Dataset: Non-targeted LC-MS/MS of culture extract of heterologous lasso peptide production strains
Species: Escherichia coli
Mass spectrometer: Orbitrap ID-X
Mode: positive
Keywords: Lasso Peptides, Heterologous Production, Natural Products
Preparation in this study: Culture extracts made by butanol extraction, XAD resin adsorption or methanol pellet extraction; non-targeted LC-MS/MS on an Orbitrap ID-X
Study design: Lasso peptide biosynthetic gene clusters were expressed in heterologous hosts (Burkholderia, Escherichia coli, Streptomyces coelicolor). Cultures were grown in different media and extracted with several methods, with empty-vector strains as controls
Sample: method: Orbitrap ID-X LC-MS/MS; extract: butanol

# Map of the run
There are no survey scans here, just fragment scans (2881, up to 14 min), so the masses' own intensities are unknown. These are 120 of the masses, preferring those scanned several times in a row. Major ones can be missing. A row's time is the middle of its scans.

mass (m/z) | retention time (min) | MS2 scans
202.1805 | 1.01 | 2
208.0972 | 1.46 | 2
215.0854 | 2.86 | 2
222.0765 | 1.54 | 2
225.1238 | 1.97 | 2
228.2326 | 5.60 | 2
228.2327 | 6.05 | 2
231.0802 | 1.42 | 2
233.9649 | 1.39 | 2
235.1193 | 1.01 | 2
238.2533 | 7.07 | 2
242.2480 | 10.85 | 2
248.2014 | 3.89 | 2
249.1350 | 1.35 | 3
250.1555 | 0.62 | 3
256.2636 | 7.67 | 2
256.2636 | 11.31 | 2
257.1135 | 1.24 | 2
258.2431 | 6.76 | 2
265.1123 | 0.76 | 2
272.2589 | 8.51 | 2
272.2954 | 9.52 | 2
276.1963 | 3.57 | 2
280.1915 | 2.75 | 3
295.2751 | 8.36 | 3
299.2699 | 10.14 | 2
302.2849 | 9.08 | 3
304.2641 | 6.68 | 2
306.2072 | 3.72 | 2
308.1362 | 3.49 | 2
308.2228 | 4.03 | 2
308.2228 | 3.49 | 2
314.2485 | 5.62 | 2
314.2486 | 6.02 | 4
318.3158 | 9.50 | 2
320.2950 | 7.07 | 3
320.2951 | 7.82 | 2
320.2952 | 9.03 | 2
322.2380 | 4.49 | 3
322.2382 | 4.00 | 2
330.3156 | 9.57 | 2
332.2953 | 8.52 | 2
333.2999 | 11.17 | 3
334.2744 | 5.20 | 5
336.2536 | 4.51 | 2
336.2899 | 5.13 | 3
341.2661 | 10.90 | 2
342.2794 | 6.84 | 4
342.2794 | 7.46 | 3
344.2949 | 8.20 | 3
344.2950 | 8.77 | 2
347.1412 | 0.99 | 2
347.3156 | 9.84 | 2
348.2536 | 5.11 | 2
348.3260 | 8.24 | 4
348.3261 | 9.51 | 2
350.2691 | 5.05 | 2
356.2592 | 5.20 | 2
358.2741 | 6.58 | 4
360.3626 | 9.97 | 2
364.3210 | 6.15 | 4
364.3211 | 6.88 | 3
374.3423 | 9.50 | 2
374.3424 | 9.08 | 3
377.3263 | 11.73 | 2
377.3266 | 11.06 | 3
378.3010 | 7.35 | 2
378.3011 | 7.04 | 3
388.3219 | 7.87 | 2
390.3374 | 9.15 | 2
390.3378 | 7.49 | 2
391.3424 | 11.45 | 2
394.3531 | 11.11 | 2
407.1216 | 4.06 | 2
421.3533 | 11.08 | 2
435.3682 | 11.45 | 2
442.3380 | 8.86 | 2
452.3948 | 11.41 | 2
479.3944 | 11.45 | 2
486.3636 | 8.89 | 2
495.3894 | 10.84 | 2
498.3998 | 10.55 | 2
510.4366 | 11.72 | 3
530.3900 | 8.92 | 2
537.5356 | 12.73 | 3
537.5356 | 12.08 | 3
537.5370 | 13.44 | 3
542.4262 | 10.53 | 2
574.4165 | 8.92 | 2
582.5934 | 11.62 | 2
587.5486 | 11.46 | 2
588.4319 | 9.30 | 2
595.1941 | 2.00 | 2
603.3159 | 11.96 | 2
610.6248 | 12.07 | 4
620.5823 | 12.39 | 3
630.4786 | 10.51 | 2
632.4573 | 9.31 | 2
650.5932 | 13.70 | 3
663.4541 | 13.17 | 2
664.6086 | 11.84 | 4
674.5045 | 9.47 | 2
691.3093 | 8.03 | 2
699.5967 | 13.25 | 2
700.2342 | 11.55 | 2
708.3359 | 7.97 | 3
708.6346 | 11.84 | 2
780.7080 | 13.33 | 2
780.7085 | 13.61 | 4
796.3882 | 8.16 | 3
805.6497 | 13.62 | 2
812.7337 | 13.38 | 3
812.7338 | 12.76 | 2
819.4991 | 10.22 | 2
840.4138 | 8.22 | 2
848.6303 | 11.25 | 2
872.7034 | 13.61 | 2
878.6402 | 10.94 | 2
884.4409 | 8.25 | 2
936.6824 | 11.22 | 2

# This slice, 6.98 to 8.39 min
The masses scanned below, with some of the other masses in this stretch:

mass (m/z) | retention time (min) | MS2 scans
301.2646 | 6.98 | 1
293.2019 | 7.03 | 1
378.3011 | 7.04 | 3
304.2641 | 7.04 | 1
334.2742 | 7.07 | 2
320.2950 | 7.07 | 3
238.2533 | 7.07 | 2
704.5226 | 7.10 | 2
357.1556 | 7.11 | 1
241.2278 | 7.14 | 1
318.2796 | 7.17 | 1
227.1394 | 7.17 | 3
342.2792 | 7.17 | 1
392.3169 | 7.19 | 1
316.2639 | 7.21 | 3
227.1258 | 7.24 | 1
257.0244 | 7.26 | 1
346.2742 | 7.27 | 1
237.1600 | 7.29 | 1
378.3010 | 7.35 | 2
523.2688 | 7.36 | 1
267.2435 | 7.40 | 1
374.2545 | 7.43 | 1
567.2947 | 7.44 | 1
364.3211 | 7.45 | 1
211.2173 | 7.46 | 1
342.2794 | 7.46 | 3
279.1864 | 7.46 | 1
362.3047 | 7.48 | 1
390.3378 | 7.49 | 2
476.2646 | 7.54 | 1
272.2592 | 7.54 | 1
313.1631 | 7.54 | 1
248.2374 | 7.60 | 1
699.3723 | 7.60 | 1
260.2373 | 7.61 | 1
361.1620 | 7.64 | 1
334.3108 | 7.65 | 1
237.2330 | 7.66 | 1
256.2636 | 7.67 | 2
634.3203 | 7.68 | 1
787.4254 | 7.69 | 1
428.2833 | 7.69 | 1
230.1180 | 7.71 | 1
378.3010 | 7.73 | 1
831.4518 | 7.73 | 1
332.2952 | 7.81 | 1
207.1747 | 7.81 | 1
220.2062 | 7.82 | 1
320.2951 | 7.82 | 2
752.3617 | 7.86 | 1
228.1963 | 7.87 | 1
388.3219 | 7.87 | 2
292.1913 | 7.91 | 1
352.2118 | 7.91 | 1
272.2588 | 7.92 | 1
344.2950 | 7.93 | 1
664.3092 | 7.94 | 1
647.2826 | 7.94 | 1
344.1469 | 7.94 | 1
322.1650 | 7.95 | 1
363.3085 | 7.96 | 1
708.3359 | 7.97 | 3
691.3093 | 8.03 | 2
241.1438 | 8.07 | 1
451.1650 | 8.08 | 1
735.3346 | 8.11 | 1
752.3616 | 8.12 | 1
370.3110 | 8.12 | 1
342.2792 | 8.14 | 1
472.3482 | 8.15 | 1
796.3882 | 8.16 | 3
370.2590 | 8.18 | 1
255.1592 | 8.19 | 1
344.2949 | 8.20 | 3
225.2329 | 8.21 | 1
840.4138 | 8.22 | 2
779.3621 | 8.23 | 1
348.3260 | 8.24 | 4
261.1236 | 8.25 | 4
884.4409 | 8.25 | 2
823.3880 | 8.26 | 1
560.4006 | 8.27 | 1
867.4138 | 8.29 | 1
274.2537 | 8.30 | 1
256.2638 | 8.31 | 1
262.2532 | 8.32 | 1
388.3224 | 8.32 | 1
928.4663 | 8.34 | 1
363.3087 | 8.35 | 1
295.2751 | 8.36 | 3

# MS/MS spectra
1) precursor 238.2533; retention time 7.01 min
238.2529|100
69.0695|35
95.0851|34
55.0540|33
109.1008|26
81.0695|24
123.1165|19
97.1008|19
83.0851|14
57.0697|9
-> Ion formula C16H32N+; adduct and structure open.
Peak assignments: 55.0540 = C4H7+; 57.0697 = C4H9+; 69.0695 = C5H9+; 81.0695 = C6H9+; 83.0851 = C6H11+; 95.0851 = C7H11+; 97.1008 = C7H13+; 109.1008 = C8H13+; 123.1165 = C9H15+; 238.2529 = C16H32N+ precursor

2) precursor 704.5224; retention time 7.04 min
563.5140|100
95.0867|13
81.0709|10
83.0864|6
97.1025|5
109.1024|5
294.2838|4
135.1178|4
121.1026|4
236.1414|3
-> Ion formula C38H75NO8P+; adduct and structure open. Likely class: Glycerophospholipids.
Peak assignments: 83.0864 = C6H11+; 563.5140 = C33H72O4P+

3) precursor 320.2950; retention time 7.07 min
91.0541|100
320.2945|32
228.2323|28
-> Ion formula C21H38NO+; adduct and structure open. Likely class: Benzene and substituted derivatives.
Peak assignments: 91.0541 = C7H7+; 228.2323 = C14H30NO+; 320.2945 = C21H38NO+ precursor
Candidates for C21H38NO [M]+, with the chance of each: 0.18 benzyl-(2-hydroxydodecyl)-dimethylazanium, CCCCCCCCCCC(O)C[N+](C)(C)Cc1ccccc1; 0.12 benzyl-(12-hydroxydodecyl)-dimethylazanium, C[N+](C)(CCCCCCCCCCCCO)Cc1ccccc1; 0.05 benzyl-(11-hydroxydodecyl)-dimethylazanium, CC(O)CCCCCCCCCC[N+](C)(C)Cc1ccccc1; 0.65 other

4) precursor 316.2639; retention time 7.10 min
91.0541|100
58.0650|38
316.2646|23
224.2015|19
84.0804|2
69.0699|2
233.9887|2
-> Likely formula C21H34NO ([M]+, ion C21H34NO+). Likely class: Benzene and substituted derivatives.
Peak assignments: 58.0650 = C3H8N+; 91.0541 = C7H7+; 224.2015 = C14H26NO+; 316.2646 = C21H34NO+ precursor
Candidates for C21H34NO [M]+, with the chance of each: 0.08 C=CC(=O)CCCCCCCCC[N+](C)(C)Cc1ccccc1 (in silico); 0.04 C=C(C)C(=O)CCCCCCCC[N+](C)(C)Cc1ccccc1 (in silico); 0.03 C=CCCCCCCCCC(=O)C[N+](C)(C)Cc1ccccc1 (in silico); 0.85 other

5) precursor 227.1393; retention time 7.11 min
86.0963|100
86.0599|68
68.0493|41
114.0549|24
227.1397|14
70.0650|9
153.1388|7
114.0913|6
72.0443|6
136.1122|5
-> Formula C11H18N2O3, ion [M+H]+. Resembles cyclo(L-Leu-L-4-Hyp) (CC(C)CC1NC(=O)C2CC(O)CN2C1=O) but not peak for peak; possibly an isomer. (Organic acids and derivatives / Carboxylic acids and derivatives).
Peak assignments: 68.0493 = C4H6N+; 70.0650 = C4H8N+; 72.0443 = C3H6NO+; 86.0599 = C4H8NO+; 86.0963 = C5H12N+; 114.0549 = C5H8NO2+; 114.0913 = C6H12NO+; 136.1122 = C9H14N+; 153.1388 = C9H17N2+; 227.1397 = C11H19N2O3+ precursor

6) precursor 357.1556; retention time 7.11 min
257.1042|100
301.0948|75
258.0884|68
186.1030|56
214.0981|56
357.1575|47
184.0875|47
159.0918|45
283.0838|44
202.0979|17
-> Likely formula C18H20N4O4 ([M+H]+, ion C18H21N4O4+).
Peak assignments: 159.0918 = C10H11N2+; 184.0875 = C11H10N3+; 186.1030 = C11H12N3+; 202.0979 = C11H12N3O+; 214.0981 = C12H12N3O+; 257.1042 = C15H15NO3+•; 258.0884 = C15H14O4+•; 283.0838 = C16H13NO4+•; 357.1575 = C18H21N4O4+ precursor
Candidates for C18H20N4O4 [M+H]+, with the chance of each: 0.14 CCCCOC(=O)Cn1c2nc(=O)[nH]c(=O)c-2nc2cc(C)c(C)cc21 (in silico); 0.86 other

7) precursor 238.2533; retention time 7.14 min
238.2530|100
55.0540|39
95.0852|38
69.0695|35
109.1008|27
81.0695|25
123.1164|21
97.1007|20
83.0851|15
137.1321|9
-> Ion formula C16H32N+; adduct and structure open.
Peak assignments: 55.0540 = C4H7+; 69.0695 = C5H9+; 81.0695 = C6H9+; 83.0851 = C6H11+; 95.0852 = C7H11+; 97.1007 = C7H13+; 109.1008 = C8H13+; 123.1164 = C9H15+; 137.1321 = C10H17+; 238.2530 = C16H32N+ precursor

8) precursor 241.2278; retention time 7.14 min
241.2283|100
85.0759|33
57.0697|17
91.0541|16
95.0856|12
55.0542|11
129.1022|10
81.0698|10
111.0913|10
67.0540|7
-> Likely formula C14H28N2O ([M+H]+, ion C14H29N2O+).
Peak assignments: 55.0542 = C4H7+; 57.0697 = C4H9+; 67.0540 = C5H7+; 81.0698 = C6H9+; 85.0759 = C4H9N2+; 91.0541 = C7H7+; 95.0856 = C7H11+; 111.0913 = C6H11N2+; 129.1022 = C6H13N2O+; 241.2283 = C14H29N2O+ precursor

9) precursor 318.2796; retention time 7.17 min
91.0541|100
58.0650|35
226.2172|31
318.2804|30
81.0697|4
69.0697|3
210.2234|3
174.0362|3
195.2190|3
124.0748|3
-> Likely formula C21H36NO ([M]+, ion C21H36NO+). Likely class: Benzene and substituted derivatives.
Peak assignments: 58.0650 = C3H8N+; 91.0541 = C7H7+; 226.2172 = C14H28NO+; 318.2804 = C21H36NO+ precursor
Candidates for C21H36NO [M]+, with the chance of each: 0.23 CC(=O)CCCCCCCCCC[N+](C)(C)Cc1ccccc1 (in silico); 0.77 other

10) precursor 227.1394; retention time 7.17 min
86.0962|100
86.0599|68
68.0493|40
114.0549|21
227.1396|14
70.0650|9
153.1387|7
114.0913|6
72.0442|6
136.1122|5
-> Formula C11H18N2O3, ion [M+H]+. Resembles cyclo(L-Leu-L-4-Hyp) (CC(C)CC1NC(=O)C2CC(O)CN2C1=O) but not peak for peak; possibly an isomer. Class: Carboxylic acids and derivatives.
Peak assignments: 68.0493 = C4H6N+; 70.0650 = C4H8N+; 72.0442 = C3H6NO+; 86.0599 = C4H8NO+; 86.0962 = C5H12N+; 114.0549 = C5H8NO2+; 114.0913 = C6H12NO+; 136.1122 = C9H14N+; 153.1387 = C9H17N2+; 227.1396 = C11H19N2O3+ precursor

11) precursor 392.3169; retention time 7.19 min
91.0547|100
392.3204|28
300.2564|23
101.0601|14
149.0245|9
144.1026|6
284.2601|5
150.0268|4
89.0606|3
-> Formula candidates: C24H42NO3+, score 0.71. Top candidate: [M+H]+ of C24H41NO3. Assuming C24H42NO3+: peaks explained: 144.1026 C7H14NO2+, 101.0601 C5H9O2+, 91.0547 C7H7+.

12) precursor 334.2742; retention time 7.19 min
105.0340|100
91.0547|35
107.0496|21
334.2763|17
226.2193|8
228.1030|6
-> Ion formula C21H36NO2+; adduct and structure open.
Peak assignments: 91.0547 = C7H7+; 105.0340 = C7H5O+; 107.0496 = C7H7O+; 334.2763 = C21H36NO2+ precursor

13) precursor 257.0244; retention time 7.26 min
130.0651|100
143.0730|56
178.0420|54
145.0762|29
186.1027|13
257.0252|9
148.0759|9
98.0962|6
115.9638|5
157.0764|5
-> Ion formula probably C11H11Cl2N2O+.
Peak assignments: 130.0651 = C9H8N+; 143.0730 = C10H9N+•; 145.0762 = C9H9N2+; 148.0759 = C9H10NO+; 157.0764 = C10H9N2+; 178.0420 = C10H9ClN+; 257.0252 = C11H11Cl2N2O+ precursor

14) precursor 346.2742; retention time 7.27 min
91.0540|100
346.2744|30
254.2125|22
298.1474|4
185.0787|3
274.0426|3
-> Ion formula C22H36NO2+; adduct and structure open.
Peak assignments: 91.0540 = C7H7+; 346.2744 = C22H36NO2+ precursor

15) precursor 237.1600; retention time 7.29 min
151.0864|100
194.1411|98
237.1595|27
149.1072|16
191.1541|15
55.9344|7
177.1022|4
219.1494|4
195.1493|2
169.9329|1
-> Likely formula C13H20N2O2 ([M+H]+, ion C13H21N2O2+).
Peak assignments: 149.1072 = C9H13N2+; 151.0864 = C8H11N2O+; 177.1022 = C10H13N2O+; 191.1541 = C12H19N2+; 194.1411 = C11H18N2O+•; 237.1595 = C13H21N2O2+ precursor

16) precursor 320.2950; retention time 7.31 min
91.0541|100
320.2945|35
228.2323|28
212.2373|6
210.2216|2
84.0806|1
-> Ion formula C21H38NO+; adduct and structure open. Likely class: Benzene and substituted derivatives.
Peak assignments: 91.0541 = C7H7+; 212.2373 = C14H30N+; 228.2323 = C14H30NO+; 320.2945 = C21H38NO+ precursor
Candidates for C21H38NO [M]+, with the chance of each: 0.18 benzyl-(2-hydroxydodecyl)-dimethylazanium, CCCCCCCCCCC(O)C[N+](C)(C)Cc1ccccc1; 0.12 benzyl-(12-hydroxydodecyl)-dimethylazanium, C[N+](C)(CCCCCCCCCCCCO)Cc1ccccc1; 0.05 benzyl-(11-hydroxydodecyl)-dimethylazanium, CC(O)CCCCCCCCCC[N+](C)(C)Cc1ccccc1; 0.65 other

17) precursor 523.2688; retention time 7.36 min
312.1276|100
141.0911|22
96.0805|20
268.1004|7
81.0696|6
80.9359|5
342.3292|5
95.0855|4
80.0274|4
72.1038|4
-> Low-mass fragments fit 141.0911 C8H13O2+, 96.0805 C6H10N+, 81.0696 C6H9+. Formula candidates: C23H43N2O9S+, score 0.14.

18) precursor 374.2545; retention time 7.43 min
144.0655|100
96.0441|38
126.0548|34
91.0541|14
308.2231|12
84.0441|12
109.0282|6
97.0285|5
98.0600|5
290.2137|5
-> Ion formula C19H36NO6+; adduct and structure open.
Peak assignments: 84.0441 = C4H6NO+; 91.0541 = C7H7+; 96.0441 = C5H6NO+; 97.0285 = C5H5O2+; 98.0600 = C5H8NO+; 109.0282 = C6H5O2+; 126.0548 = C6H8NO2+; 144.0655 = C6H10NO3+

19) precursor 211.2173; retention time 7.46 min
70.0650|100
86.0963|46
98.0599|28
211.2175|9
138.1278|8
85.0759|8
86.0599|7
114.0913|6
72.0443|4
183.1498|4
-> Ion formula C13H27N2+; adduct and structure open.
Peak assignments: 70.0650 = C4H8N+; 85.0759 = C4H9N2+; 86.0963 = C5H12N+; 138.1278 = C9H16N+; 211.2175 = C13H27N2+ precursor

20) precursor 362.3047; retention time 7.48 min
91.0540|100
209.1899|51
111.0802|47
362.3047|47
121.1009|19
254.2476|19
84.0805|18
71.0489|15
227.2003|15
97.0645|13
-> Ion formula C23H40NO2+; adduct and structure open. Likely class: Benzene and substituted derivatives.
Peak assignments: 71.0489 = C4H7O+; 84.0805 = C5H10N+; 91.0540 = C7H7+; 97.0645 = C6H9O+; 111.0802 = C7H11O+; 121.1009 = C9H13+; 209.1899 = C14H25O+; 227.2003 = C14H27O2+; 254.2476 = C16H32NO+; 362.3047 = C23H40NO2+ precursor

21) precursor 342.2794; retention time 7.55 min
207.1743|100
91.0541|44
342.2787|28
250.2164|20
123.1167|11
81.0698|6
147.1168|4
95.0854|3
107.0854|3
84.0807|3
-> Ion formula C23H36NO+; adduct and structure open.
Peak assignments: 81.0698 = C6H9+; 91.0541 = C7H7+; 123.1167 = C9H15+; 207.1743 = C14H23O+; 250.2164 = C16H28NO+; 342.2787 = C23H36NO+ precursor

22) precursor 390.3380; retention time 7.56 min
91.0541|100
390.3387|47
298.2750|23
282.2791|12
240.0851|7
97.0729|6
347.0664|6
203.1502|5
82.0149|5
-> Ion formula C25H44NO2+; adduct and structure open.
Peak assignments: 91.0541 = C7H7+; 282.2791 = C18H36NO+; 390.3387 = C25H44NO2+ precursor
Candidates for C25H44NO2 [M]+, with the chance of each: 0.16 benzyl-bis(2-hydroxyethyl)-[(E)-tetradec-1-enyl]azanium, CCCCCCCCCCCCC=C[N+](CCO)(CCO)Cc1ccccc1; 0.14 C[N+](C)(CCCCCCCCCCCCCCCC(=O)O)Cc1ccccc1 (in silico); 0.70 other

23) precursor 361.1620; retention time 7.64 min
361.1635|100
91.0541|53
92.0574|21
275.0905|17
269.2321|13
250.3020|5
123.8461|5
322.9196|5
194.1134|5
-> Low-mass fragments fit 91.0541 C7H7+.

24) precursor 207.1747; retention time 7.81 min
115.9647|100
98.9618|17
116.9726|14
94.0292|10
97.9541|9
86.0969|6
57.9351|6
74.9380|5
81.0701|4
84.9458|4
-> Ion formula probably C14H23O+. This ion alone may not settle the call. Much of the strong signal is not assigned to this ion.

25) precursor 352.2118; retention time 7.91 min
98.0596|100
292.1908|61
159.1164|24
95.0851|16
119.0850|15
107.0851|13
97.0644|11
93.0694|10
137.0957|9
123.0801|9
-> Tentatively CC(=O)OC(C)C=CC(=O)NC1CC(C)C(CC=C(C)C=O)OC1C or a related isomer (C19H29NO5, [M+H]+).
Peak assignments: 93.0694 = C7H9+; 95.0851 = C7H11+; 97.0644 = C6H9O+; 98.0596 = C5H8NO+; 107.0851 = C8H11+; 119.0850 = C9H11+; 123.0801 = C8H11O+; 137.0957 = C9H13O+; 159.1164 = C12H15+; 292.1908 = C17H26NO3+
Candidates for C19H29NO5 [M+H]+, with the chance of each: 0.35 CC(=O)OC(C)C=CC(=O)NC1CC(C)C(CC=C(C)C=O)OC1C; 0.65 other

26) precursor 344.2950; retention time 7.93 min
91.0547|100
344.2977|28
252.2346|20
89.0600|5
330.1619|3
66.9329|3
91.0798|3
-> Ion formula probably C23H38NO+. This ion alone may not settle the call.
Peak assignments: 91.0547 = C7H7+; 344.2977 = C23H38NO+ precursor

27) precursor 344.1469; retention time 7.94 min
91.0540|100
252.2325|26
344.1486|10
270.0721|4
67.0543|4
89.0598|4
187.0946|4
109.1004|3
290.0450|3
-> Likely formula C17H23NO5 ([M+Na]+, ion C17H23NNaO5+). This ion alone may not settle the call.
Peak assignments: 67.0543 = C5H7+; 91.0540 = C7H7+; 344.1486 = C17H23NNaO5+ precursor

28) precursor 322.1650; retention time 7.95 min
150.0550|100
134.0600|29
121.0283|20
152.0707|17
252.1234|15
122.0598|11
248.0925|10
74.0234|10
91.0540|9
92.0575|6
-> Comes out with scan 27, and together they fit one molecule, C17H23NO5, as [M+Na]+ there and [M+H]+ here. So this ion is probably C17H24NO5+.
Peak assignments: 74.0234 = C2H4NO2+; 91.0540 = C7H7+; 121.0283 = C7H5O2+; 122.0598 = C7H8NO+; 134.0600 = C8H8NO+; 150.0550 = C8H8NO2+; 152.0707 = C8H10NO2+; 252.1234 = C13H18NO4+

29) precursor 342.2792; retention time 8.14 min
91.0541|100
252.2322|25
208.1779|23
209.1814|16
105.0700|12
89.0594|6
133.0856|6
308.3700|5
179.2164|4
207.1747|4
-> Ion formula probably C23H36NO+.
Peak assignments: 91.0541 = C7H7+; 105.0700 = C8H9+; 207.1747 = C14H23O+; 252.2322 = C16H30NO+

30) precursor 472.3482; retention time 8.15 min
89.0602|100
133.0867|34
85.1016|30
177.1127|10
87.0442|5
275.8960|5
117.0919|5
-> Tentatively CCCCCCOCCOCCOCCOCCOCCOCCOCCOCCO (C22H46O9, [M+NH4]+). Likely class: Organooxygen compounds.
Peak assignments: 85.1016 = C6H13+; 87.0442 = C4H7O2+; 89.0602 = C4H9O2+; 133.0867 = C6H13O3+; 177.1127 = C8H17O4+
Candidates for C22H46O9 [M+NH4]+, with the chance of each: 0.58 CCCCCCOCCOCCOCCOCCOCCOCCOCCOCCO; 0.08 CCC(C)CCOCCOCCOCCOCCOCCOCCOCCOCCO; 0.34 other

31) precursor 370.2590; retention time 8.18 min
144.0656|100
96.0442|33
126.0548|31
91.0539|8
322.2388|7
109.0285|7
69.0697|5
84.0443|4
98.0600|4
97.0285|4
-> Ion formula C20H36NO5+; adduct and structure open.
Peak assignments: 69.0697 = C5H9+; 84.0443 = C4H6NO+; 91.0539 = C7H7+; 96.0442 = C5H6NO+; 98.0600 = C5H8NO+; 109.0285 = C6H5O2+; 126.0548 = C6H8NO2+; 144.0656 = C6H10NO3+

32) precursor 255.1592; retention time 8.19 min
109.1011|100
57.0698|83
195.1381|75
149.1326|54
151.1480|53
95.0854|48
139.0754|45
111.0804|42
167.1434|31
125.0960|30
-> Likely formula C14H22O4 ([M+H]+, ion C14H23O4+).
Peak assignments: 57.0698 = C4H9+; 95.0854 = C7H11+; 109.1011 = C8H13+; 111.0804 = C7H11O+; 125.0960 = C8H13O+; 139.0754 = C8H11O2+; 149.1326 = C11H17+; 151.1480 = C11H19+; 167.1434 = C11H19O+; 195.1381 = C12H19O2+

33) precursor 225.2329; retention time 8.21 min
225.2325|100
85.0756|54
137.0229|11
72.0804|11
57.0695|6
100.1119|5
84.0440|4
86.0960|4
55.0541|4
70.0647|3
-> Ion formula C14H29N2+; adduct and structure open.
Peak assignments: 55.0541 = C4H7+; 57.0695 = C4H9+; 70.0647 = C4H8N+; 72.0804 = C4H10N+; 85.0756 = C4H9N2+; 86.0960 = C5H12N+; 100.1119 = C6H14N+; 225.2325 = C14H29N2+ precursor
Candidates for C14H29N2 [M]+, with the chance of each: 0.09 1-decyl-3-methyl-4,5-dihydroimidazol-3-ium, CCCCCCCCCCN1C=[N+](C)CC1; 0.04 CCCCCCCCCC[N+]1(C)C=NCC1 (in silico); 0.03 cyanomethyl-decyl-dimethylazanium, CCCCCCCCCC[N+](C)(C)CC#N; 0.84 other

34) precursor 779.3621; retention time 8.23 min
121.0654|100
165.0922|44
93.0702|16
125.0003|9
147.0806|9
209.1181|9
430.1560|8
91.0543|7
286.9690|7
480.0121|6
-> Low-mass fragments fit 93.0702 C7H9+, 91.0543 C7H7+.

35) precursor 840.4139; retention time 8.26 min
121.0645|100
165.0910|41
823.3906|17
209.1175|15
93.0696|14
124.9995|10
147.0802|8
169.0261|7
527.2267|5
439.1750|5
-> Low-mass fragments fit 165.0910 C10H13O2+, 121.0645 C8H9O+, 93.0696 C7H9+.

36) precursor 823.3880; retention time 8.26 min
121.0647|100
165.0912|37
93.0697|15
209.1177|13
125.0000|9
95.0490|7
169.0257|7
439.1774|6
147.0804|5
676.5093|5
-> Low-mass fragments fit 165.0912 C10H13O2+, 121.0647 C8H9O+, 95.0490 C6H7O+, 93.0697 C7H9+.

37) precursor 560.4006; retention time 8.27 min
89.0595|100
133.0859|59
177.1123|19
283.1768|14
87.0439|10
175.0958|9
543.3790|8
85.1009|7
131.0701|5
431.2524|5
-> Likely formula C26H54O11 ([M+NH4]+, ion C26H58NO11+). Likely class: Organooxygen compounds.
Peak assignments: 85.1009 = C6H13+; 87.0439 = C4H7O2+; 89.0595 = C4H9O2+; 131.0701 = C6H11O3+; 133.0859 = C6H13O3+; 175.0958 = C8H15O4+; 177.1123 = C8H17O4+; 283.1768 = C15H25NO4+•
Candidates for C26H54O11 [M+NH4]+, with the chance of each: 0.12 CC(CO)OCC(C)OCC(C)OCC(C)OCC(C)OCC(C)OCCOCCOCCOCCO (in silico); 0.04 CC(O)COC(C)COC(C)COC(C)COC(C)COC(C)COCCOCCOCCOCCO (in silico); 0.84 other

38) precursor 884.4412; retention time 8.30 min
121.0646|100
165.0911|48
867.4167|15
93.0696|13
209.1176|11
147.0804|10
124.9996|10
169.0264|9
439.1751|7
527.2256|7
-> Low-mass fragments fit 165.0911 C10H13O2+, 121.0646 C8H9O+, 93.0696 C7H9+.

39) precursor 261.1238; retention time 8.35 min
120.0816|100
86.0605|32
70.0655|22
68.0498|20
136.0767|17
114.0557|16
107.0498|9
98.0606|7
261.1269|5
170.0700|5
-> cyclo(tyrosyl-prolyl), O=C1NC(Cc2ccc(O)cc2)C(=O)N2CCCC12 or a close isomer (C14H16N2O3, [M+H]+). Likely class: Carboxylic acids and derivatives. A better scan would help confirm this.
Peak assignments: 68.0498 = C4H6N+; 70.0655 = C4H8N+; 86.0605 = C4H8NO+; 98.0606 = C5H8NO+; 107.0498 = C7H7O+; 114.0557 = C5H8NO2+; 120.0816 = C8H10N+

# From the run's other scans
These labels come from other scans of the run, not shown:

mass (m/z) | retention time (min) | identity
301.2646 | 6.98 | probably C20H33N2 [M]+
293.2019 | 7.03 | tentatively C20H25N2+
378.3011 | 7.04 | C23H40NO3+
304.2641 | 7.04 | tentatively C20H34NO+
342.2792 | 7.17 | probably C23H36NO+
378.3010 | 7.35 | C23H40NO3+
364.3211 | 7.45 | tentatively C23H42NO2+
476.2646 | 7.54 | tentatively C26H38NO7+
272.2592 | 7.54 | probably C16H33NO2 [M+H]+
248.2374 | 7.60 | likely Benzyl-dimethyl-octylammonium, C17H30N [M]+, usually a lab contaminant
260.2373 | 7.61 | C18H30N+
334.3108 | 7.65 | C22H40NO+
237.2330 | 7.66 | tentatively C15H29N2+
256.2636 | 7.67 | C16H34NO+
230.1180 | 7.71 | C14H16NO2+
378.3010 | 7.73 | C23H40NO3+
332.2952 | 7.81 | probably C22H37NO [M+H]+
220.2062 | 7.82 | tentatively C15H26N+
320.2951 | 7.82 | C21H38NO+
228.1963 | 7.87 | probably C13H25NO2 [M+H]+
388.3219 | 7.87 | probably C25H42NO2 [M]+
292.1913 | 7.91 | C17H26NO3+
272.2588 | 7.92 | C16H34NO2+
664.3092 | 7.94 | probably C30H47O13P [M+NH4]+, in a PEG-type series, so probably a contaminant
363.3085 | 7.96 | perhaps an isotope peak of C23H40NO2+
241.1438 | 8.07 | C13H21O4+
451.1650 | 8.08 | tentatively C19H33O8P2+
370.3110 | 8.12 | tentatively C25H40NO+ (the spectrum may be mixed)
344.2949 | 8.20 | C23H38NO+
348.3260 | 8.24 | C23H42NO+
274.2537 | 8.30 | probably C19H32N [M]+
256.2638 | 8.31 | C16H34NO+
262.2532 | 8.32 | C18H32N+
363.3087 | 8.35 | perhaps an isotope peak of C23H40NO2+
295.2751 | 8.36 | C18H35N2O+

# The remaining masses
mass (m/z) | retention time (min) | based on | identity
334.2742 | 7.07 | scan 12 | C21H36NO2+
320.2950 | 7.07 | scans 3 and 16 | C21H38NO+
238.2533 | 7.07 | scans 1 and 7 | C16H32N+
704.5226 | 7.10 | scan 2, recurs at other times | C38H75NO8P+ (perhaps background, or a peak's tail)
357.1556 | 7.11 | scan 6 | probably C18H20N4O4 [M+H]+
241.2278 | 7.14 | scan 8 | probably C14H28N2O [M+H]+
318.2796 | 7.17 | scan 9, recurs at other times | probably C21H36NO [M]+ (perhaps background, or a peak's tail)
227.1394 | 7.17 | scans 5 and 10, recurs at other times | tentatively cyclo(L-Leu-L-4-Hyp) or an isomer, C11H18N2O3 [M+H]+ (perhaps background, or a peak's tail)
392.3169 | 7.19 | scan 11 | unassigned
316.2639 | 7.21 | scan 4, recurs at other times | probably C21H34NO [M]+ (perhaps background, or a peak's tail)
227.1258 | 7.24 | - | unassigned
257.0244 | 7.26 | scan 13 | tentatively C11H11Cl2N2O+
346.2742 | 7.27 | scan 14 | C22H36NO2+
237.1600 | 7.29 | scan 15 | probably C13H20N2O2 [M+H]+
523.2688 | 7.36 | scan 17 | unassigned
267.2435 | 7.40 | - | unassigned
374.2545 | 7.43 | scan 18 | C19H36NO6+
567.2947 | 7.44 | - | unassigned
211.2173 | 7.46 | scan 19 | C13H27N2+
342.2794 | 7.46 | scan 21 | C23H36NO+
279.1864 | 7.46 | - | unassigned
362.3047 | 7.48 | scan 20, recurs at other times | C23H40NO2+ (perhaps background, or a peak's tail)
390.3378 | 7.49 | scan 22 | C25H44NO2+
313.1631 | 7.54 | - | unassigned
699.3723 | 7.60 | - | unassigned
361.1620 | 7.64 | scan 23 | unassigned
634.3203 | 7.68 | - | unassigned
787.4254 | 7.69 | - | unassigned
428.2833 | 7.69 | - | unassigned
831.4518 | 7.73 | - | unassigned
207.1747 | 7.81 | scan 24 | tentatively C14H23O+ (the spectrum may be mixed)
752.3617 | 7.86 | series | likely an ethoxylated polymer, one of a series with steps of C2H4O
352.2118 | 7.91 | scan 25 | tentatively CC(=O)OC(C)C=CC(=O)NC1CC(C)C(CC=C(C)C=O)OC1C or an isomer, C19H29NO5 [M+H]+
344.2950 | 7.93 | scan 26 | tentatively C23H38NO+
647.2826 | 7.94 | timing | probably [M+H]+ of the molecule that gives 664.3092 (C30H47O13P), in a PEG-type series, so probably a contaminant
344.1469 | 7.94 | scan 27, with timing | probably [M+Na]+ of the molecule that gives 322.1650 (C17H23NO5)
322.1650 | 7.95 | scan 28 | probably C17H23NO5 [M+H]+
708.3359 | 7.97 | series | likely an ethoxylated polymer, one of a series with steps of C2H4O
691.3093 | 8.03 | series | likely an ethoxylated polymer, one of a series with steps of C2H4O
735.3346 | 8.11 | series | likely an ethoxylated polymer, one of a series with steps of C2H4O
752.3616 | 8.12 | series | likely an ethoxylated polymer, one of a series with steps of C2H4O
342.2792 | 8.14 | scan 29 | tentatively C23H36NO+
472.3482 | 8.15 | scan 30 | tentatively CCCCCCOCCOCCOCCOCCOCCOCCOCCOCCO, C22H46O9 [M+NH4]+, usually a lab contaminant
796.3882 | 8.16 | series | likely an ethoxylated polymer, one of a series with steps of C2H4O
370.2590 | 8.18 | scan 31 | C20H36NO5+
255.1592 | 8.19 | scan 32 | probably C14H22O4 [M+H]+
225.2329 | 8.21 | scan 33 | C14H29N2+
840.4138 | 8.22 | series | likely an ethoxylated polymer, one of a series with steps of C2H4O
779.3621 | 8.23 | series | likely an ethoxylated polymer, one of a series with steps of C2H4O
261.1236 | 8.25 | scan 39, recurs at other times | likely cyclo(tyrosyl-prolyl) or an isomer, C14H16N2O3 [M+H]+ (perhaps background, or a peak's tail)
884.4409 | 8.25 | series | likely an ethoxylated polymer, one of a series with steps of C2H4O
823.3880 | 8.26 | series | likely an ethoxylated polymer, one of a series with steps of C2H4O
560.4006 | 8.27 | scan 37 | probably C26H54O11 [M+NH4]+
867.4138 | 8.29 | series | likely an ethoxylated polymer, one of a series with steps of C2H4O
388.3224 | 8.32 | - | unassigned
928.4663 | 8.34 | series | likely an ethoxylated polymer, one of a series with steps of C2H4O

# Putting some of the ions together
- At 7.94 min, 2 masses probably come from one molecule, C30H47O13P, in a PEG-type series, so probably a contaminant: 664.3092 [M+NH4]+ and 647.2826 [M+H]+.
- At 7.95 min, 2 masses probably come from one molecule, C17H23NO5: 322.1650 [M+H]+ and 344.1469 [M+Na]+.